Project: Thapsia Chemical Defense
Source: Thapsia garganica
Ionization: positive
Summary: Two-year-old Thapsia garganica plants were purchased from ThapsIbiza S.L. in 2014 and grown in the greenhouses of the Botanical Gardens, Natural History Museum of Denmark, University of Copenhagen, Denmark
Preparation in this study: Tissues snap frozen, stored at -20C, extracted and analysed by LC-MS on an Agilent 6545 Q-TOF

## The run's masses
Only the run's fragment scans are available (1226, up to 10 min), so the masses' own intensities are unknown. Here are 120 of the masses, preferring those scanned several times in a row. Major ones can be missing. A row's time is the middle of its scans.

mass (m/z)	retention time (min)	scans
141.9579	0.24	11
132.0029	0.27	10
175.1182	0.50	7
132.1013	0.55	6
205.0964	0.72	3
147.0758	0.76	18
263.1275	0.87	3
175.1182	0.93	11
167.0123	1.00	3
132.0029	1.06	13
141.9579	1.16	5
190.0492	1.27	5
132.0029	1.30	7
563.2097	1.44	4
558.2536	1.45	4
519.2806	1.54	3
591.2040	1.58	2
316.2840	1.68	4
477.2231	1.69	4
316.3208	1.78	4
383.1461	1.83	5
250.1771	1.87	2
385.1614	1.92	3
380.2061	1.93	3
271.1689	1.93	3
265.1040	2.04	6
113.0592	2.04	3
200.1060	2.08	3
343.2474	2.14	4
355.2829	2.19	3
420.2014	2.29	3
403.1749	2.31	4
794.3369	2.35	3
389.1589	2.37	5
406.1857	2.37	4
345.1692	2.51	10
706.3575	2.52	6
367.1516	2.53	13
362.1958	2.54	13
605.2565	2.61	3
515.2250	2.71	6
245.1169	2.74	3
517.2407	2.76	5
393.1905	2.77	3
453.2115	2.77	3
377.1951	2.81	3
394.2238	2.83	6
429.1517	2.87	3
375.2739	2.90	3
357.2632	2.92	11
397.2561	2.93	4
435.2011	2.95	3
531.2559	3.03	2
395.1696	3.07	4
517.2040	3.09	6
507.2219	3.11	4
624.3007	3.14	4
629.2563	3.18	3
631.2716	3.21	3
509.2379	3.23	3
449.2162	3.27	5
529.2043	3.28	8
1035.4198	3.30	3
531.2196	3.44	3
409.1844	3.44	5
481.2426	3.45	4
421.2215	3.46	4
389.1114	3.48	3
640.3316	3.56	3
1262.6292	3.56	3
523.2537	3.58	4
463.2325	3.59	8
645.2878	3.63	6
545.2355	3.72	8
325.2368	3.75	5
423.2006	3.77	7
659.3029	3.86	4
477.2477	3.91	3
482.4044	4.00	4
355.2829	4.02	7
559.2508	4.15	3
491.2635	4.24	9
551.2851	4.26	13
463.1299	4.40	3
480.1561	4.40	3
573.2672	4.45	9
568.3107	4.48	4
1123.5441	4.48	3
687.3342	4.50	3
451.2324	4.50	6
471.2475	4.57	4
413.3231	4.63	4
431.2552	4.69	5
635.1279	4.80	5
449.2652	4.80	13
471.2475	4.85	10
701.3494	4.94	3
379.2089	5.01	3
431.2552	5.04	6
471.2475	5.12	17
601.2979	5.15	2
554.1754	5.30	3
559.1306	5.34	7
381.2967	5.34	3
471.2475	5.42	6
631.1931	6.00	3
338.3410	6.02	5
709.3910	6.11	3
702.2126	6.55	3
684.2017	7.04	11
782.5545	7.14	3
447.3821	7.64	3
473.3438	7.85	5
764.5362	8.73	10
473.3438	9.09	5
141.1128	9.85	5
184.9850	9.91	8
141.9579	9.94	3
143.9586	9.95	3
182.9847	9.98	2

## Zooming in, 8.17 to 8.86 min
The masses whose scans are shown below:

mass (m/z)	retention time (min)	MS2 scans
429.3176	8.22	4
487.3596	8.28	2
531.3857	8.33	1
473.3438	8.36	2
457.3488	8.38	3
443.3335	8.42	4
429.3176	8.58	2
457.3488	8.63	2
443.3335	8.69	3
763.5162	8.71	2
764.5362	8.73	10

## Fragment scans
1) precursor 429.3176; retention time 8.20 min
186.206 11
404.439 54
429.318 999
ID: Best ion formula, uncertain: C22H46NaO6+. A better scan would help confirm this.

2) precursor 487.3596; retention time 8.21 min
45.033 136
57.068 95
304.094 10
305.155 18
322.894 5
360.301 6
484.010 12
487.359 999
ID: [M+Na]+ of C25H52O7; a weak lead is CCCCCCCCCCCCCOCCOCCOCCOCCOCCOCCO or something close to it. A better scan would help confirm this. Estimated probability 0.50.

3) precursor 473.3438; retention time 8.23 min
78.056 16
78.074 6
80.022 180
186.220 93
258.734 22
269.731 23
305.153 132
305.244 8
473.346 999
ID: Best ion formula, uncertain: C24H50NaO7+.

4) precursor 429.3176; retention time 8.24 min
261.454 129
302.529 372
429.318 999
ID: Best ion formula, uncertain: C22H46NaO6+. A better scan would help confirm this.

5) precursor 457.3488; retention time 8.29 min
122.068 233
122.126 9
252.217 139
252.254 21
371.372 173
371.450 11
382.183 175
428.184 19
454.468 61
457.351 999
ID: Best ion formula, uncertain: C24H50NaO6+. A better scan would help confirm this.

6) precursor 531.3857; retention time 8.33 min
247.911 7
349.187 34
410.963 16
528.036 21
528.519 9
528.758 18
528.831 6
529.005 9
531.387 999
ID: Ion formula C27H56NaO8+; adduct and structure open. Another ion of the same compound would help confirm this.

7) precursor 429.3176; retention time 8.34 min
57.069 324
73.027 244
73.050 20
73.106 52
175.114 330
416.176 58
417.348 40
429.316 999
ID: Best ion formula, uncertain: C22H46NaO6+. A better scan would help confirm this.

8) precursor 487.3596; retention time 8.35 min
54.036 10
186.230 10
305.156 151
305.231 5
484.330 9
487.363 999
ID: [M+Na]+ of C25H52O7; a weak lead is CCCCCCCCCCCCCOCCOCCOCCOCCOCCOCCO or something close to it. Estimated probability 0.56. Likely class: Organooxygen compounds.

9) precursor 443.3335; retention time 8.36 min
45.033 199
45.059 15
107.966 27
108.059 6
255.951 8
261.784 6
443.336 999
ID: Best ion formula, uncertain: C23H48NaO6+. A better scan would help confirm this. Estimated probability 0.67.
Possible structures for C23H48O6 [M+Na]+ (probability): 17% 2-[2-[2-[2-(2-tridecoxyethoxy)ethoxy]ethoxy]ethoxy]ethanol, CCCCCCCCCCCCCOCCOCCOCCOCCOCCO; 83% none of these

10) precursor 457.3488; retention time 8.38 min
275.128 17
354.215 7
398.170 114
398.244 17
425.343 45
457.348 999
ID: Best ion formula, uncertain: C24H50NaO6+. A better scan would help confirm this.

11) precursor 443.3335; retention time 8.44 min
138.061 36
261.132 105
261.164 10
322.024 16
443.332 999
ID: Best ion formula, uncertain: C23H48NaO6+. A better scan would help confirm this. Estimated probability 0.84.
Possible structures for C23H48O6 [M+Na]+ (probability): 19% 2-[2-[2-[2-(2-tridecoxyethoxy)ethoxy]ethoxy]ethoxy]ethanol, CCCCCCCCCCCCCOCCOCCOCCOCCOCCO; 3% CC(C)CCCCCCCCCCOCCOCCOCCOCCOCCO; 3% CCCCCCCCCC(CCC)OCCOCCOCCOCCOCCO; 75% none of these

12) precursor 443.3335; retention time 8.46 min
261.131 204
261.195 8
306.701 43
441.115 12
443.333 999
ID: Best ion formula, uncertain: C23H48NaO6+. Estimated probability 0.62. Likely class: Organooxygen compounds.
Possible structures for C23H48O6 [M+Na]+ (probability): 35% 2-[2-[2-[2-(2-tridecoxyethoxy)ethoxy]ethoxy]ethoxy]ethanol, CCCCCCCCCCCCCOCCOCCOCCOCCOCCO; 65% none of these

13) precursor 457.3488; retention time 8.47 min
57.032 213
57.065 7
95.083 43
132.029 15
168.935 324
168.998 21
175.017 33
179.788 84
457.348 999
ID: Best ion formula, uncertain: C24H50NaO6+. A better scan would help confirm this.

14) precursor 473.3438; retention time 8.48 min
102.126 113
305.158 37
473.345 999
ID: Best ion formula, uncertain: C24H50NaO7+. A better scan would help confirm this.

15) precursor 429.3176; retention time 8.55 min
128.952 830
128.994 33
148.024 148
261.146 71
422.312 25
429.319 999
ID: Best ion formula, uncertain: C22H46NaO6+. A better scan would help confirm this.

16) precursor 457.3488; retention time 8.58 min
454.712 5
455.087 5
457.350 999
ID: Best ion formula, uncertain: C24H50NaO6+. A better scan would help confirm this.

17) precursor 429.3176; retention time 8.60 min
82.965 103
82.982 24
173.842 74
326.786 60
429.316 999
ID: Best ion formula, uncertain: C22H46NaO6+. A better scan would help confirm this.

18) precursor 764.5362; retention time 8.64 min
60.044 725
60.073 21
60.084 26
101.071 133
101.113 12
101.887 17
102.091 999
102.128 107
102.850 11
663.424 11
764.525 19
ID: Small ions: 102.128 C6H16N+, 101.071 C4H9N2O+, 60.044 C2H6NO+. Formula: undetermined. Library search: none.

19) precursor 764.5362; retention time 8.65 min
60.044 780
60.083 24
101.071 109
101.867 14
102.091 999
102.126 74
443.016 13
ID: Small ions: 102.126 C6H16N+, 101.071 C4H9N2O+, 60.044 C2H6NO+. Formula: undetermined. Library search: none.

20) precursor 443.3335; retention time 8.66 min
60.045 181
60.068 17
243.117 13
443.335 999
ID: Best ion formula, uncertain: C23H48NaO6+. A better scan would help confirm this.

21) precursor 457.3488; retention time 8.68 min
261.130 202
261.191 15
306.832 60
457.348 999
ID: Best ion formula, uncertain: C24H50NaO6+. A better scan would help confirm this. Estimated probability 0.70.
Possible structures for C24H50O6 [M+Na]+ (probability): 24% CCCCCCCCCCCCCCOCCOCCOCCOCCOCCO; 76% none of these

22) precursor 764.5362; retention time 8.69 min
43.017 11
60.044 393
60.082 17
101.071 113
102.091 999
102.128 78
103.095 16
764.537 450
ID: Small ions: 102.128 C6H16N+, 101.071 C4H9N2O+, 60.044 C2H6NO+. Formula: undetermined. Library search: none.

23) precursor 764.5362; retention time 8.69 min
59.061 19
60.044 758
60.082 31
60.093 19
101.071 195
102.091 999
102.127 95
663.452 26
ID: Small ions: 102.127 C6H16N+, 101.071 C4H9N2O+, 60.044 C2H6NO+. Formula: undetermined. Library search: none.

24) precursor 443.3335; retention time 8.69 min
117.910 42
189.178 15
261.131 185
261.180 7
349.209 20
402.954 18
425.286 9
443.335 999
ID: Best ion formula, uncertain: C23H48NaO6+. Estimated probability 0.51.
Possible structures for C23H48O6 [M+Na]+ (probability): 15% 2-[2-[2-[2-(2-tridecoxyethoxy)ethoxy]ethoxy]ethoxy]ethanol, CCCCCCCCCCCCCOCCOCCOCCOCCOCCO; 85% none of these

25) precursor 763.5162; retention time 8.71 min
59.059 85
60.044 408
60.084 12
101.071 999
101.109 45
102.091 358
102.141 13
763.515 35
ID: Small ions: 101.071 C4H9N2O+, 60.044 C2H6NO+, 59.059 C2H7N2+. Formula: undetermined. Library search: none.

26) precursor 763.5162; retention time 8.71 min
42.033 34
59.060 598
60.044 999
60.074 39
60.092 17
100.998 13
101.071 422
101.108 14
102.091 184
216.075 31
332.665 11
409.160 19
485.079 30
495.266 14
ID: Small ions: 101.071 C4H9N2O+, 60.044 C2H6NO+, 59.060 C2H7N2+. Formula: undetermined. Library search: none.

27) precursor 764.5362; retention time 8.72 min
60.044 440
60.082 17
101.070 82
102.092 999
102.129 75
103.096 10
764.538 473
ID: Small ions: 102.092 C5H12NO+, 101.070 C4H9N2O+, 60.044 C2H6NO+. Formula: undetermined. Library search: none.

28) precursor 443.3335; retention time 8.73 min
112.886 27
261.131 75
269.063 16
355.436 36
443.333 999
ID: Best ion formula, uncertain: C23H48NaO6+.

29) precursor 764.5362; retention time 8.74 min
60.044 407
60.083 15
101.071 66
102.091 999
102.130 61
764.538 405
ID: Small ions: 101.071 C4H9N2O+, 60.044 C2H6NO+. Formula: undetermined. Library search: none.

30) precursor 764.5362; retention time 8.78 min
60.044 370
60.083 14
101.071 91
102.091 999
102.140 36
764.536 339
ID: Small ions: 101.071 C4H9N2O+, 60.044 C2H6NO+. Formula: undetermined. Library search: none.

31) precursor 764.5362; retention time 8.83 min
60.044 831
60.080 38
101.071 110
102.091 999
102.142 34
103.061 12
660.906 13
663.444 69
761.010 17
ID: Small ions: 101.071 C4H9N2O+, 60.044 C2H6NO+. Formula: undetermined. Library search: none.

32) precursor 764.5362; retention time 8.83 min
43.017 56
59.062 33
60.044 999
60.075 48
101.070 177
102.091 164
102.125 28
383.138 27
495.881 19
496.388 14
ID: Small ions: 101.070 C4H9N2O+, 60.044 C2H6NO+, 43.017 C2H3O+. Formula: undetermined. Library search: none.

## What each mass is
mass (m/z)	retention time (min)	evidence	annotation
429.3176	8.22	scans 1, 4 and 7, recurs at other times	tentatively C22H46NaO6+ (perhaps background, or a peak's tail)
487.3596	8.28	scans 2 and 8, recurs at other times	tentatively CCCCCCCCCCCCCOCCOCCOCCOCCOCCOCCO or an isomer, C25H52O7 [M+Na]+, usually a lab contaminant (perhaps background, or a peak's tail)
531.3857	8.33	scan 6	probably C27H56NaO8+
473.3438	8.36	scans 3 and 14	tentatively C24H50NaO7+
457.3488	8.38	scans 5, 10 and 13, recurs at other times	tentatively C24H50NaO6+ (perhaps background, or a peak's tail)
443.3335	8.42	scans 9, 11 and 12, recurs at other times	tentatively C23H48NaO6+ (perhaps background, or a peak's tail)
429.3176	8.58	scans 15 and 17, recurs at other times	tentatively C22H46NaO6+ (perhaps background, or a peak's tail)
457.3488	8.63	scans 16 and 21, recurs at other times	tentatively C24H50NaO6+ (perhaps background, or a peak's tail)
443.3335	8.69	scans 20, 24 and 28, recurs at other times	tentatively C23H48NaO6+ (perhaps background, or a peak's tail)
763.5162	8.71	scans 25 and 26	no label
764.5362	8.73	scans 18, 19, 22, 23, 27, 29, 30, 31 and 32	no label